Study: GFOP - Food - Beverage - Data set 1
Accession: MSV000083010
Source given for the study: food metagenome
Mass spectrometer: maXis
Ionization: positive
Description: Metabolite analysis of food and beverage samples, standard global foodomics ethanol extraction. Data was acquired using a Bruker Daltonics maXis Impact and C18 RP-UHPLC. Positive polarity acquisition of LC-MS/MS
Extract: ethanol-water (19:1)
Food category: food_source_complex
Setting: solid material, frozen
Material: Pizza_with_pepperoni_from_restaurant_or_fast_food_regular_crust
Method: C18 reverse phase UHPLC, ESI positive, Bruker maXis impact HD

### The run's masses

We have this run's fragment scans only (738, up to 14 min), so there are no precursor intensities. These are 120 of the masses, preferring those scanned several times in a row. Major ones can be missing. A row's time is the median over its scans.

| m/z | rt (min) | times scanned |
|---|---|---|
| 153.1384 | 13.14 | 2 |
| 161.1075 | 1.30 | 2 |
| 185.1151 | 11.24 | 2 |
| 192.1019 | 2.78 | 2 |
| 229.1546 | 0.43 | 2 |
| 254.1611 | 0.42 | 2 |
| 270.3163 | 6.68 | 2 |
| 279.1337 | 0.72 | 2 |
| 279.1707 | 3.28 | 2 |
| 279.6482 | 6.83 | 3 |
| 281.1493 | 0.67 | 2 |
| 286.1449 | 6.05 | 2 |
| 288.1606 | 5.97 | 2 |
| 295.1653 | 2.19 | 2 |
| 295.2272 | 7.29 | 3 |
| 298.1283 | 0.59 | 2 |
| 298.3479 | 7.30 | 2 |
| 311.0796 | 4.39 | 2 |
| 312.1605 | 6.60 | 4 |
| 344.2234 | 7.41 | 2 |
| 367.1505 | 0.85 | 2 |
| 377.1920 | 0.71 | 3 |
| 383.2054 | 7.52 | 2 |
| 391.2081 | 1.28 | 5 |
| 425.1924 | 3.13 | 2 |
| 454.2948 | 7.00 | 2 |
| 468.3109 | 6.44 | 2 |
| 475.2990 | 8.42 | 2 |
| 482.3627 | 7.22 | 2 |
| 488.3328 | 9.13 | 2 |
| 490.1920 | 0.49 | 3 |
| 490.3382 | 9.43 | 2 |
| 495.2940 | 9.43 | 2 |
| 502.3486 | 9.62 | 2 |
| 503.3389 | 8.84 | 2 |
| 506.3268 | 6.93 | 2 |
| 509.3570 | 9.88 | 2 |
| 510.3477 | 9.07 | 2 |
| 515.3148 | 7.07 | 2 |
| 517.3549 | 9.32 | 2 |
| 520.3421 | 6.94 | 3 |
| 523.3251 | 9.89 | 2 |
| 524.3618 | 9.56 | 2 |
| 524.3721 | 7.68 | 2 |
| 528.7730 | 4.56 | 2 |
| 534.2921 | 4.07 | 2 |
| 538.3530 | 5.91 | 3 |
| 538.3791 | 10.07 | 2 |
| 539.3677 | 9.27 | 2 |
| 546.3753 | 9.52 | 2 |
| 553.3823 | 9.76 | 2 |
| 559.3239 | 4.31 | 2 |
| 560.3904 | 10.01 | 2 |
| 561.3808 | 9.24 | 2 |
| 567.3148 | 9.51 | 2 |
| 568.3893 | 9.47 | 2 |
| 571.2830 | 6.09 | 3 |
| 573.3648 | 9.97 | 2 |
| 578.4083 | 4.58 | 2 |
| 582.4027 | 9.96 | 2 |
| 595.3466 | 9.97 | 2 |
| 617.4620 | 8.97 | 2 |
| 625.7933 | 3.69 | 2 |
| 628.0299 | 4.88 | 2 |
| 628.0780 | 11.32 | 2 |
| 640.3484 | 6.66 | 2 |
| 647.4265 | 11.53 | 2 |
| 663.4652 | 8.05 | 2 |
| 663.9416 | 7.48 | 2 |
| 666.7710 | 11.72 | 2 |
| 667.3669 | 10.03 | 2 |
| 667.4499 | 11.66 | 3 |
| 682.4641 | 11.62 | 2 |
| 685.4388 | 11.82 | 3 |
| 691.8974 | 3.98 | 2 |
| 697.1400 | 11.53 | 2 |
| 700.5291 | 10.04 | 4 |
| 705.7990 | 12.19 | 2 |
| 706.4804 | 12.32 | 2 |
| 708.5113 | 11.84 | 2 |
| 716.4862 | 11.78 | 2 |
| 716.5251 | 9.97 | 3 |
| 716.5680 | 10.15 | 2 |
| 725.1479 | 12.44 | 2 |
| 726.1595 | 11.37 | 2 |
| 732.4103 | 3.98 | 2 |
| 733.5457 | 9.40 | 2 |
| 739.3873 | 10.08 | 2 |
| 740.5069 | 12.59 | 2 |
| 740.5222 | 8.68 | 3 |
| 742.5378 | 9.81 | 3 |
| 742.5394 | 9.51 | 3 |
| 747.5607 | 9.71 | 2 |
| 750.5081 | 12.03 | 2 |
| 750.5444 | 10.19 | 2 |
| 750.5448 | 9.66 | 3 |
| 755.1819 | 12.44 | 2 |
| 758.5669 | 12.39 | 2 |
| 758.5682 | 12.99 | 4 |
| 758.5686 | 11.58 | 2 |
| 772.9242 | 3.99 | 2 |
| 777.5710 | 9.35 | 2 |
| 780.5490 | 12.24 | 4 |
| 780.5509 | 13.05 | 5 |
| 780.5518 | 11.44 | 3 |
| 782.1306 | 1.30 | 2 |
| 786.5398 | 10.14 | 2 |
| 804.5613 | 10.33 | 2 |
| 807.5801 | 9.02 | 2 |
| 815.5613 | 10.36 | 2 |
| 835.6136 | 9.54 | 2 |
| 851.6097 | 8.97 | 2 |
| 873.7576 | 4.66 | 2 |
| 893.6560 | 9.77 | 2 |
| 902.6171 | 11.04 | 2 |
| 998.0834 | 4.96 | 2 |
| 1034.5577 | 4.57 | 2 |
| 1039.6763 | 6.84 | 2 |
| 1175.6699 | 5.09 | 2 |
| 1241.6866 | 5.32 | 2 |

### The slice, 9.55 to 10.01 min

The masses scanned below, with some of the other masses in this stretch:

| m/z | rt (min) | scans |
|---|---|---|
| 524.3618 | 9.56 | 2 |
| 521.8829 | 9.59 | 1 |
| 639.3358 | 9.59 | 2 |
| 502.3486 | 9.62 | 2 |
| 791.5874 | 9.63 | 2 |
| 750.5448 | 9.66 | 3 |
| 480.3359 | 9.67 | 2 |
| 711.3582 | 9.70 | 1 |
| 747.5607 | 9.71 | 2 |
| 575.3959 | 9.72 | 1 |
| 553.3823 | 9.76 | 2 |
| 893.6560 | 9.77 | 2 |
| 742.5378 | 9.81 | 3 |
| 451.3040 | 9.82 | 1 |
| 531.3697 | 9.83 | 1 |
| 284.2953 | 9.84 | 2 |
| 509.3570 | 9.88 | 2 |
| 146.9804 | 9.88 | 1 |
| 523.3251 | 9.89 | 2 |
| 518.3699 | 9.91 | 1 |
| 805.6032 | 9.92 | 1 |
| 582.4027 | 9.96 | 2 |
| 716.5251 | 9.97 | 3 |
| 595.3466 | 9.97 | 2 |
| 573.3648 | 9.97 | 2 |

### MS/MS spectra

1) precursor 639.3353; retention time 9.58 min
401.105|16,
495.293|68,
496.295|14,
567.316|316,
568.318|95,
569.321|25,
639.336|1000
Tentatively CCCCCCCCCCCCCCCCCC(=O)OCC(COC(=O)C(OC(C)=O)C(OC(C)=O)C(=O)O)OC(C)=O or a related isomer (C31H52O12, [M+Na]+). Confidence 0.53. Likely class: Carboxylic acids and derivatives. This scan alone may not settle the call.
Peaks:
401.105: C15H22NaO11+
639.336: C31H52NaO12+ (precursor)

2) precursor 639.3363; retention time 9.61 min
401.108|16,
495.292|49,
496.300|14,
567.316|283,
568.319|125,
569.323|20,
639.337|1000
Tentatively CCCCCCCCCCCCCCCCCC(=O)OCC(COC(=O)C(OC(C)=O)C(OC(C)=O)C(=O)O)OC(C)=O or a related isomer (C31H52O12, [M+Na]+). Confidence 0.50. Likely class: Carboxylic acids and derivatives. This scan alone may not settle the call.
Peaks:
495.292: C25H44NaO8+ loss of C6H8O4
639.337: C31H52NaO12+ (precursor)

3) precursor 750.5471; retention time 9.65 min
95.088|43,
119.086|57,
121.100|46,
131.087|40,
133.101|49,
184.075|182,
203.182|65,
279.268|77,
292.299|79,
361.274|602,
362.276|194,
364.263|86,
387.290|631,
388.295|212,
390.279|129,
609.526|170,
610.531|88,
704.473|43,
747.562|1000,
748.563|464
Ion formula probably C43H77NO7P+. Confidence 0.86. Likely class: Glycerophospholipids.
Peaks:
119.086: C9H11+
121.100: C9H13+
131.087: C10H11+
133.101: C10H13+
203.182: C15H23+
279.268: C19H35O+
292.299: C20H38N+
361.274: C23H37O3+
387.290: C25H39O3+
609.526: C41H69O3+ loss of C2H8NO4P
610.531: C37H73NO3P+ loss of C6H4O4

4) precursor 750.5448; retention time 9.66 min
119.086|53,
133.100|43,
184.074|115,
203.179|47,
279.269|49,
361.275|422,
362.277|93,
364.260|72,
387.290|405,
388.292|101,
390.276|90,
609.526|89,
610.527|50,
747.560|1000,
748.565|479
Ion formula probably C43H77NO7P+. Much of the strong signal is not assigned to this ion.

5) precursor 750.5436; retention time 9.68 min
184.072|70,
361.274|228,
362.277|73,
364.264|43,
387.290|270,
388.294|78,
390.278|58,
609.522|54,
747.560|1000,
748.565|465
Ion formula probably C43H77NO7P+. Much of the strong signal is not assigned to this ion.

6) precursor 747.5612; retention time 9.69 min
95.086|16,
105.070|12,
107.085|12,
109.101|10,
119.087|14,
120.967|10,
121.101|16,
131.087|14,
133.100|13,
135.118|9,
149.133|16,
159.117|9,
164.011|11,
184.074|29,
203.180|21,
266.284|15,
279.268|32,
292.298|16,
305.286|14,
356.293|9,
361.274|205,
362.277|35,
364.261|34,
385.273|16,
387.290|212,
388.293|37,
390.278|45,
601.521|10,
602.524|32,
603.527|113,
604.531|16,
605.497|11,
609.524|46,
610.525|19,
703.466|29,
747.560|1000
By mass alone: 149.133 C11H17+, 131.087 C10H11+, 105.070 C8H9+.

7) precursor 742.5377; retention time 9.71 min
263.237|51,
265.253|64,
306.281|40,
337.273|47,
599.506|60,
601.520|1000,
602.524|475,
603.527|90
phosphatidylethanolamine; PE 36:3; C41H76NO8P; [M+H]+.
Peaks:
263.237: C18H31O+
265.253: C18H33O+
306.281: C20H36NO+
337.273: C21H37O3+
599.506: C39H67O4+
601.520: C39H69O4+ loss of C2H8NO4P

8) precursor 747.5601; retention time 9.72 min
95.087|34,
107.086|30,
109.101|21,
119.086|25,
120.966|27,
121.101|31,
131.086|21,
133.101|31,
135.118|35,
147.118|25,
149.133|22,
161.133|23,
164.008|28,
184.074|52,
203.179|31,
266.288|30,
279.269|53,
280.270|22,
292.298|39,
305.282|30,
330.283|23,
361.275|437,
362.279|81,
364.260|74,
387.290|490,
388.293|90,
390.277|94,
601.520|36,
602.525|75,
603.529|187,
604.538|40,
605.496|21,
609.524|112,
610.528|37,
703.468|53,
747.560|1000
By mass alone: 147.118 C11H15+, 135.118 C10H15+, 95.087 C7H11+.

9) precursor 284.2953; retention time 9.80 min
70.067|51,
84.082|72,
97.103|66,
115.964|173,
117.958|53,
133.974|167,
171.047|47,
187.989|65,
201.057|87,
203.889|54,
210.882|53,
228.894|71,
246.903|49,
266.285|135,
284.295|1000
Ion formula probably C18H38NO+.

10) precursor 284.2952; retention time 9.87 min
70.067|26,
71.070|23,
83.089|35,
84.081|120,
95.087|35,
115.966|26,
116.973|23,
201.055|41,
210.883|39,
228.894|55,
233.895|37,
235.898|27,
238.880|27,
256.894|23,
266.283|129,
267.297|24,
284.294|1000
C18H38NO+; most likely C18H37NO as [M+H]+. No structure assigned.

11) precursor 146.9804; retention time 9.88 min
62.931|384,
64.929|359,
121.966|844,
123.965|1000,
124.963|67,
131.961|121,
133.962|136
Reads as inorganic or metal-containing ion. Confidence 0.80.

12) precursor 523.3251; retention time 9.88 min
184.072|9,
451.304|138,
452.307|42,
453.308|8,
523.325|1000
C27H48NaO8+; most likely C27H48O8 as [M+Na]+. No structure assigned. Confidence 0.77.

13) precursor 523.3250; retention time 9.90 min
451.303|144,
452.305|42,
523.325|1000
C27H48NaO8+; most likely C27H48O8 as [M+Na]+. No structure assigned. Confidence 0.77.

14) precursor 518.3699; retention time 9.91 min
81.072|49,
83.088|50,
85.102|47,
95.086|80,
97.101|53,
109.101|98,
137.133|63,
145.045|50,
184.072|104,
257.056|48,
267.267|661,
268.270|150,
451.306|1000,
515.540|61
Appears at about the same time as scan 12, and together they fit one molecule, C27H48O8, as [M+Na]+ there and [M+NH4]+ here. So this ion is probably C27H52NO8+.
Peaks:
85.102: C6H13+
95.086: C7H11+
97.101: C7H13+
109.101: C8H13+
137.133: C10H17+
267.267: C18H35O+
451.306: C26H43O6+

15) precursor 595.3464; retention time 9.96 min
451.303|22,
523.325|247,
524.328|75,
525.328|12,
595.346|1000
C30H52NaO10+; most likely C30H52O10 as [M+Na]+. No structure assigned. Confidence 0.97. Likely class: Carboxylic acids and derivatives.
Candidates for C30H52O10 [M+Na]+, with the chance of each:
CC(C)CCCCCCCCCCCCCCC(=O)OC(C)C(=O)OC(C)C(=O)OC(C)C(=O)OC(C)C(=O)O (23%)
CCCCCCCCCCCCCCCCCC(=O)OC(C)C(=O)OC(C)C(=O)OC(C)C(=O)OC(C)C(=O)O (15%)
something else (62%)

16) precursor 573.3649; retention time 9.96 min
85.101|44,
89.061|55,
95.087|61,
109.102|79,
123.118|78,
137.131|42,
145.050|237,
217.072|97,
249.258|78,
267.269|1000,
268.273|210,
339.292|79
Appears at about the same time as scan 15, and the two masses fit one molecule, C30H52O10, as [M+Na]+ there and [M+H]+ here. Tentatively CC(C)CCCCCCCCCCCCCCC(=O)OC(C)C(=O)OC(C)C(=O)OC(C)C(=O)OC(C)C(=O)O or a related isomer (C30H52O10, [M+H]+). Confidence 0.52. Likely class: Carboxylic acids and derivatives.
Peaks:
85.101: C6H13+
89.061: C4H9O2+
95.087: C7H11+
109.102: C8H13+
123.118: C9H15+
145.050: C6H9O4+
217.072: C9H13O6+
249.258: C18H33+
267.269: C18H35O+
339.292: C21H39O3+
Candidates for C30H52O10 [M+H]+, with the chance of each:
CC(C)CCCCCCCCCCCCCCC(=O)OC(C)C(=O)OC(C)C(=O)OC(C)C(=O)OC(C)C(=O)O (27%)
CCCCCCCCCCCCCCCCCC(=O)OC(C)C(=O)OC(C)C(=O)OC(C)C(=O)OC(C)C(=O)O (19%)
something else (54%)

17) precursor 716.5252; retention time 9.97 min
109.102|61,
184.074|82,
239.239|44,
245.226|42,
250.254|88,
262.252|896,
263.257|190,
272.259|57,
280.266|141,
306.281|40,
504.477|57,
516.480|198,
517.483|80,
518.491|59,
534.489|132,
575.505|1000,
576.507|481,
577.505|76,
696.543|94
Composition C39H75NO8P+; not identified further. Confidence 0.93. Likely class: Glycerophospholipids.
Peaks:
109.102: C8H13+
184.074: C5H15NO4P+
239.239: C16H31O+
245.226: C18H29+
250.254: C17H32N+
262.252: C18H32N+
272.259: C16H34NO2+
280.266: C18H34NO+
306.281: C20H36NO+
504.477: C33H62NO2+
516.480: C34H62NO2+
534.489: C34H64NO3+ loss of C5H11O5P
575.505: C37H67O4+ loss of C2H8NO4P

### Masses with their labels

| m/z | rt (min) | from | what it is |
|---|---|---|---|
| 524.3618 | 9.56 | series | probably an ethoxylated polymer, one of a series 44.026 Da apart in neutral mass |
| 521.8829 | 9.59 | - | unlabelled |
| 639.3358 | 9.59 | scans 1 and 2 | tentatively CCCCCCCCCCCCCCCCCC(=O)OCC(COC(=O)C(OC(C)=O)C(OC(C)=O)C(=O)O)OC(C)=O or an isomer, C31H52O12 [M+Na]+ |
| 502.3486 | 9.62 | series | probably an ethoxylated polymer, one of a series 44.026 Da apart in neutral mass |
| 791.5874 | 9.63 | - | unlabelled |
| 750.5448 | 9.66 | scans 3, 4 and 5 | tentatively C43H77NO7P+ |
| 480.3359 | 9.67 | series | probably an ethoxylated polymer, one of a series 44.026 Da apart in neutral mass |
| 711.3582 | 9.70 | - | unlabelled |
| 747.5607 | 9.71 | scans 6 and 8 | unlabelled |
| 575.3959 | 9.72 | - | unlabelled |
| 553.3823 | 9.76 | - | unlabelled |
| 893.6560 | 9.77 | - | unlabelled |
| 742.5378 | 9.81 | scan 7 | PE 36:3, C41H76NO8P [M+H]+ |
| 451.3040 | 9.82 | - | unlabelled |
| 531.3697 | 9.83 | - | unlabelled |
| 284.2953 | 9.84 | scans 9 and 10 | probably C18H37NO [M+H]+ |
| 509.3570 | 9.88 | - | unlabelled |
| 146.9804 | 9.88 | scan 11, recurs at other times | probably an inorganic or metal-containing ion (perhaps background, or a peak's tail) |
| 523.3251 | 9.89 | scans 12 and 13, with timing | probably [M+Na]+ of the molecule that gives 518.3699 (C27H48O8) |
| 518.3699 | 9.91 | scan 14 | probably C27H48O8 [M+NH4]+ |
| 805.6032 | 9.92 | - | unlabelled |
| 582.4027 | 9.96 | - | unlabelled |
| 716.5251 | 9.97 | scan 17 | C39H75NO8P+ |
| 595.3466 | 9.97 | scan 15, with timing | probably [M+Na]+ of the molecule that gives 573.3648 (C30H52O10) |
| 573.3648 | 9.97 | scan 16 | tentatively CC(C)CCCCCCCCCCCCCCC(=O)OC(C)C(=O)OC(C)C(=O)OC(C)C(=O)OC(C)C(=O)O or an isomer, C30H52O10 [M+H]+ |

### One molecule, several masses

- At 9.91 min, 2 masses probably come from one molecule, C27H48O8: 518.3699 [M+NH4]+ and 523.3251 [M+Na]+.
- At 9.97 min, 2 masses probably come from one molecule, tentatively CC(C)CCCCCCCCCCCCCCC(=O)OC(C)C(=O)OC(C)C(=O)OC(C)C(=O)OC(C)C(=O)O or an isomer (C30H52O10): 573.3648 [M+H]+ and 595.3466 [M+Na]+.